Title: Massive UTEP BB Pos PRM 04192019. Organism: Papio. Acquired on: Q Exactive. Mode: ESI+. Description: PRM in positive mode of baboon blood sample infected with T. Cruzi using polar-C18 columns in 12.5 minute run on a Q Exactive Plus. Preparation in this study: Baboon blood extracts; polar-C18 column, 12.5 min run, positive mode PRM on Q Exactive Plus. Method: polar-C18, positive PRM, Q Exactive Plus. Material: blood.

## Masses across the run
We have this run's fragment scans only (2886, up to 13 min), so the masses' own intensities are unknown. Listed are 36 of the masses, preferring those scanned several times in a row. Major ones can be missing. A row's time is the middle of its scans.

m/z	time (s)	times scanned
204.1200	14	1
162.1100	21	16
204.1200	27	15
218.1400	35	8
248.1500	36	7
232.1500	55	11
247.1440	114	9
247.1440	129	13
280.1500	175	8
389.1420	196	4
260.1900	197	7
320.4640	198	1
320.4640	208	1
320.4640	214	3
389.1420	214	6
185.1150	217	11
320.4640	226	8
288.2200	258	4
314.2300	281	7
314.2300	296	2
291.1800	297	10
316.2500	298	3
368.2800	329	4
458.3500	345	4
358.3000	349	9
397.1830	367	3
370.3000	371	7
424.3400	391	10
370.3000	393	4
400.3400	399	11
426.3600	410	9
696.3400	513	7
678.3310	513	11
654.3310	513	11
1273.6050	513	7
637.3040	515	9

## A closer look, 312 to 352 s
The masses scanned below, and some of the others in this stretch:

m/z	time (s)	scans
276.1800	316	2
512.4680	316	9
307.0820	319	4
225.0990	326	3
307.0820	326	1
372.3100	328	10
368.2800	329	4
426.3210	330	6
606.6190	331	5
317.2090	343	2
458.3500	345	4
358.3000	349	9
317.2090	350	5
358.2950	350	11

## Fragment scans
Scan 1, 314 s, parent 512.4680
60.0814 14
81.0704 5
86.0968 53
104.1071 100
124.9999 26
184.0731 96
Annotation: Low-mass fragments fit 104.1071 C5H14NO+, 86.0968 C5H12N+, 81.0704 C6H9+, 60.0814 C3H10N+. Commonly read as 104.1071 (choline), though other structures fit. No formula scored well. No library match.

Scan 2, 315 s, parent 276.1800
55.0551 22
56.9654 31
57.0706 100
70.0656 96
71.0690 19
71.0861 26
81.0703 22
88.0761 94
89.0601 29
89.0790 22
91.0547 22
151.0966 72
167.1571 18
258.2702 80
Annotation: Composition C13H26NO5+; not identified further. This scan alone may not settle the call. Estimated probability 0.94.

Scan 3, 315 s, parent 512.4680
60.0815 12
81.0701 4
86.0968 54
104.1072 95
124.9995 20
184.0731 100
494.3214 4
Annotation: Low-mass fragments fit 104.1072 C5H14NO+, 86.0968 C5H12N+, 60.0815 C3H10N+. Commonly read as 104.1072 (choline), though other structures fit. No formula scored well. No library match.

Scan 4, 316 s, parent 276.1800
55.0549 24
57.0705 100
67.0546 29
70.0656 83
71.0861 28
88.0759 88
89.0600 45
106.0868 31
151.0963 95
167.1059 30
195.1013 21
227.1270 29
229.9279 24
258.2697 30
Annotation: Fragment formulas: 227.1270 C12H19O4+, 167.1059 C10H15O2+, 151.0963 C6H15O4+, 89.0600 C4H9O2+, 67.0546 C5H7+, 57.0705 C4H9+. Tentative composition C13H26NO5+. Estimated probability 0.53.

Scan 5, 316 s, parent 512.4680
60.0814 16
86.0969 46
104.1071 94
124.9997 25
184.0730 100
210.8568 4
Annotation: Low-mass fragments fit 104.1071 C5H14NO+, 86.0969 C5H12N+, 60.0814 C3H10N+. Commonly read as 104.1071 (choline), though other structures fit. No formula scored well. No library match.

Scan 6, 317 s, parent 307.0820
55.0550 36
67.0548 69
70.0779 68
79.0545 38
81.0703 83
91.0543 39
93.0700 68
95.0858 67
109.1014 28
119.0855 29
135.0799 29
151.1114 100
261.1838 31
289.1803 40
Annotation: Tentative composition C15H15O7+. This spectrum alone may not be enough to confirm it. Estimated probability 0.72.

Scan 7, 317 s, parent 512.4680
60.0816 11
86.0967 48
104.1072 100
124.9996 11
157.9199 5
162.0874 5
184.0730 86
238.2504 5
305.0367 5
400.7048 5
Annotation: Low-mass fragments fit 104.1072 C5H14NO+, 86.0967 C5H12N+, 60.0816 C3H10N+. Commonly read as 104.1072 (choline), though other structures fit. No formula scored well. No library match.

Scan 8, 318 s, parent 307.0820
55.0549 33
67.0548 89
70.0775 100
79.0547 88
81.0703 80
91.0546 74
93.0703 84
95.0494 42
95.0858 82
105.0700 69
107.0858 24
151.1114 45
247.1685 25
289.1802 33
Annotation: Tentative composition C15H15O7+. This spectrum alone may not be enough to confirm it. Estimated probability 0.58.

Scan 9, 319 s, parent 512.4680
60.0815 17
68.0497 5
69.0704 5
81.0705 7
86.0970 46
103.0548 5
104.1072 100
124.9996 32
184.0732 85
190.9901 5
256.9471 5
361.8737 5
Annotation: Low-mass fragments fit 104.1072 C5H14NO+, 86.0970 C5H12N+, 81.0705 C6H9+, 69.0704 C5H9+, 60.0815 C3H10N+. Commonly read as 104.1072 (choline), though other structures fit. No formula scored well. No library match.

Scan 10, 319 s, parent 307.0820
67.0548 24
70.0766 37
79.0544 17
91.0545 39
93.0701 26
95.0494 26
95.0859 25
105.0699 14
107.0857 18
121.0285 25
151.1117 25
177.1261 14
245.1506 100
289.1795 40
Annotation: Low-mass fragments fit 107.0857 C8H11+, 95.0859 C7H11+, 93.0701 C7H9+, 91.0545 C7H7+, 67.0548 C5H7+. Commonly read as 91.0545 (benzyl or tropylium), though other structures fit. No formula scored well. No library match.

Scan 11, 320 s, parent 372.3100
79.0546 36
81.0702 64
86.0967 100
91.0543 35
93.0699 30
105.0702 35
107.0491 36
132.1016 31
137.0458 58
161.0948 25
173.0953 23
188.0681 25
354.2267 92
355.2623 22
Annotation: Tentative composition C21H42NO4+. This scan alone may not settle the call. Estimated probability 0.73.

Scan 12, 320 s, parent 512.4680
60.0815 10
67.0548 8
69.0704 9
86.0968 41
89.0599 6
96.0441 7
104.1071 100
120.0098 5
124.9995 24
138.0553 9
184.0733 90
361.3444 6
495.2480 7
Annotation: Low-mass fragments fit 104.1071 C5H14NO+, 86.0968 C5H12N+, 69.0704 C5H9+, 67.0548 C5H7+, 60.0815 C3H10N+. Commonly read as 104.1071 (choline), though other structures fit. No formula scored well. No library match.

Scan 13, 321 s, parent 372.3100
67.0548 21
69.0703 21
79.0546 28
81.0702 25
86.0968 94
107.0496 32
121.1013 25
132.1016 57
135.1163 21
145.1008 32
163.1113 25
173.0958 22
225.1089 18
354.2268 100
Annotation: Tentative composition C21H42NO4+. This scan alone may not settle the call. Estimated probability 0.84.

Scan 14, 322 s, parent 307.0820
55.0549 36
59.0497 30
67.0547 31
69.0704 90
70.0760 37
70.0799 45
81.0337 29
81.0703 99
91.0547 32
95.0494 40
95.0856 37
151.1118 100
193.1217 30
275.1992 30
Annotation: Tentative composition C16H11N4O3+. This spectrum alone may not be enough to confirm it.

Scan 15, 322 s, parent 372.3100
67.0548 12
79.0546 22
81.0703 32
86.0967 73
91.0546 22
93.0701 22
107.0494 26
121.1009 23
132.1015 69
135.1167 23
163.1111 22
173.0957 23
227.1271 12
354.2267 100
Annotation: Tentative composition C21H42NO4+. This scan alone may not settle the call. Estimated probability 0.85.

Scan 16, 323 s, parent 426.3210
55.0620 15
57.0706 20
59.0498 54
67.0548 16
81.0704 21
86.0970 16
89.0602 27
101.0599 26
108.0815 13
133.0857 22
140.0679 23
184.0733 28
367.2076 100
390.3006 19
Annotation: Neutral losses: 2 H2O to 390.3006. Composition C24H44NO5+; not identified further. Estimated probability 0.97. Class: Steroids and steroid derivatives. This scan alone may not settle the call.

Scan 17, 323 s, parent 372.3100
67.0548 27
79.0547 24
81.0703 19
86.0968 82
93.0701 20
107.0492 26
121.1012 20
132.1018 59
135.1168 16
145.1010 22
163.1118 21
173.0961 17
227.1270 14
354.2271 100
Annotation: Tentative composition C21H42NO4+. This scan alone may not settle the call. Estimated probability 0.85.

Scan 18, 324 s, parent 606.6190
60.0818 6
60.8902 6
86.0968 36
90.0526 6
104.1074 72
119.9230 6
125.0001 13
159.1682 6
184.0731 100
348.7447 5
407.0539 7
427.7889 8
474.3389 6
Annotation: Low-mass fragments fit 104.1074 C5H14NO+, 86.0968 C5H12N+, 60.0818 C3H10N+. Commonly read as 104.1074 (choline), though other structures fit. No formula scored well. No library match.

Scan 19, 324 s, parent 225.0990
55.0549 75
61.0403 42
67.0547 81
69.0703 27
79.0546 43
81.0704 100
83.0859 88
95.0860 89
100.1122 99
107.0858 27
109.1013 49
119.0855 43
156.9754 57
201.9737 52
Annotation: Low-mass fragments fit 100.1122 C6H14N+, 95.0860 C7H11+, 83.0859 C6H11+, 81.0704 C6H9+, 67.0547 C5H7+. No formula scored well. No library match.

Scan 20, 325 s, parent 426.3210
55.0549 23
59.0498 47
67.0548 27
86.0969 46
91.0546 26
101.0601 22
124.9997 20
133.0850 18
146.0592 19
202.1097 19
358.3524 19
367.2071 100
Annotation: Composition C24H44NO5+; not identified further. This scan alone may not settle the call. Estimated probability 0.95.

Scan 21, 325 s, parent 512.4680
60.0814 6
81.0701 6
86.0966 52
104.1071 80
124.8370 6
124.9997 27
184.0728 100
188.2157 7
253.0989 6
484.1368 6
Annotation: Low-mass fragments fit 104.1071 C5H14NO+, 86.0966 C5H12N+, 81.0701 C6H9+, 60.0814 C3H10N+. Commonly read as 104.1071 (choline), though other structures fit. No formula scored well. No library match.

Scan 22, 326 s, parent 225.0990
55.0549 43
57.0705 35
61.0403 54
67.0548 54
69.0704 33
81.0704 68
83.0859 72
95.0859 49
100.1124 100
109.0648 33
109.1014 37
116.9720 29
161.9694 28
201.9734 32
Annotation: Low-mass fragments fit 100.1124 C6H14N+, 95.0859 C7H11+, 83.0859 C6H11+, 81.0704 C6H9+, 67.0548 C5H7+. No formula scored well. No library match.

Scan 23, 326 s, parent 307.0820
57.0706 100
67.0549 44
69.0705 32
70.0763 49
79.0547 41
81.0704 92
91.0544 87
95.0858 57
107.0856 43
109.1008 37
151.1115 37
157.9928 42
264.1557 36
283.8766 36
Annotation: Tentative composition C15H15O7+. This spectrum alone may not be enough to confirm it. Estimated probability 0.69.

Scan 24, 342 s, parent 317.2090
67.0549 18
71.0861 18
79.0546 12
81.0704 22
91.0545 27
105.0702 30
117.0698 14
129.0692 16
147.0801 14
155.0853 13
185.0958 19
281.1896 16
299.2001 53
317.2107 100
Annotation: Fragments: 299.2001 C20H27O2+, 105.0702 C8H9+. Composition C20H29O3+; not identified further. Estimated probability 1.00.

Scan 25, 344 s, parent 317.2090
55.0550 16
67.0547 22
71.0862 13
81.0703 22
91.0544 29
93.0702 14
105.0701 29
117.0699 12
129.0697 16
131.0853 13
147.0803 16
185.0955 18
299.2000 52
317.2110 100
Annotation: Fragments: 299.2000 C20H27O2+, 105.0701 C8H9+. Composition C20H29O3+; not identified further. Estimated probability 0.97.

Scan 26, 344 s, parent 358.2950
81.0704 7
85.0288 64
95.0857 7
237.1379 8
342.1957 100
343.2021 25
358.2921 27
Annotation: Fragment formulas: 95.0857 C7H11+, 85.0288 C4H5O2+. Level 3: CAR 13:0 | C20H39NO4 | [M+H]+. Branching and the place of the chain on the backbone are not determined.

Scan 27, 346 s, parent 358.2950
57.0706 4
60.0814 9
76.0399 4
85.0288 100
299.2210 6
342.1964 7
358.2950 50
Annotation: Fragment formulas: 85.0288 C4H5O2+, 60.0814 C3H10N+. acylcarnitine; CAR 13:0; C20H39NO4; [M+H]+.

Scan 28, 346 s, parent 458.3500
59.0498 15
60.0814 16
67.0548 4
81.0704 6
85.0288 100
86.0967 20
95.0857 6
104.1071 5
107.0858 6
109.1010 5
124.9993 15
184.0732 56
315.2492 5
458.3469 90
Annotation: Assigned ions: 95.0857 C7H11+, 86.0967 C5H12N+, 85.0288 C4H5O2+, 81.0704 C6H9+, 60.0814 C3H10N+, 59.0498 C3H7O+. Lipid: CAR 18:1;O2 (C25H47NO6, [M+H]+).

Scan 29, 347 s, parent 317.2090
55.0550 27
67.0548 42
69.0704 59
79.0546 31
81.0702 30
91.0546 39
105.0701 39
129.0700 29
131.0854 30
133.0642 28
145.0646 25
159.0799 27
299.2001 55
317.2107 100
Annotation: Peaks explained: 299.2001 C20H27O2+, 69.0704 C5H9+. Composition C20H29O3+; not identified further. Estimated probability 1.00.

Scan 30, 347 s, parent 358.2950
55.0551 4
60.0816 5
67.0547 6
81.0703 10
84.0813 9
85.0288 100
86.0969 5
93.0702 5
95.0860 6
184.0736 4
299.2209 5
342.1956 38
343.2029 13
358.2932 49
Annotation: Assigned product ions: 85.0288 C4H5O2+, 81.0703 C6H9+. Level 3: CAR 13:0 | C20H39NO4 | [M+H]+.

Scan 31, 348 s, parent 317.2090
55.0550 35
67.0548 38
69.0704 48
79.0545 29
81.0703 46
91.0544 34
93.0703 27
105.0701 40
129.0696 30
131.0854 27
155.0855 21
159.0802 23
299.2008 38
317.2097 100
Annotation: Peaks explained: 299.2008 C20H27O2+, 105.0701 C8H9+, 81.0703 C6H9+, 69.0704 C5H9+. Composition C20H29O3+; not identified further. Estimated probability 0.96.

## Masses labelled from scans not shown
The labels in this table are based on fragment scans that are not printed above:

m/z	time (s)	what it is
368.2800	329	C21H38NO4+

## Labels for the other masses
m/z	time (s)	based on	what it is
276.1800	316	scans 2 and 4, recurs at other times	probably C13H26NO5+ (perhaps background, or a peak's tail)
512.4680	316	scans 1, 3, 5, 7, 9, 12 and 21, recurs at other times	not assigned (perhaps background, or a peak's tail)
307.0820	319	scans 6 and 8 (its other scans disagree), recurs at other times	tentatively C15H15O7+ (perhaps background, or a peak's tail)
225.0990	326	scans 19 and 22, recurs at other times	not assigned (perhaps background, or a peak's tail)
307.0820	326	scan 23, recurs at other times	tentatively C15H15O7+ (perhaps background, or a peak's tail)
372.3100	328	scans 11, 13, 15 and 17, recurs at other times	tentatively C21H42NO4+ (perhaps background, or a peak's tail)
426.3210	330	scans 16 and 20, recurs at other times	probably C24H44NO5+ (perhaps background, or a peak's tail)
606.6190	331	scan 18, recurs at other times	not assigned (perhaps background, or a peak's tail)
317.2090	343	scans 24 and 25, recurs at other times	C20H29O3+ (perhaps background, or a peak's tail)
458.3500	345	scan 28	CAR 18:1;O2, C25H47NO6 [M+H]+
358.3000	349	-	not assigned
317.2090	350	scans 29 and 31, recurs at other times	C20H29O3+ (perhaps background, or a peak's tail)
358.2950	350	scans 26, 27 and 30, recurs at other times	CAR 13:0, C20H39NO4 [M+H]+ (perhaps background, or a peak's tail)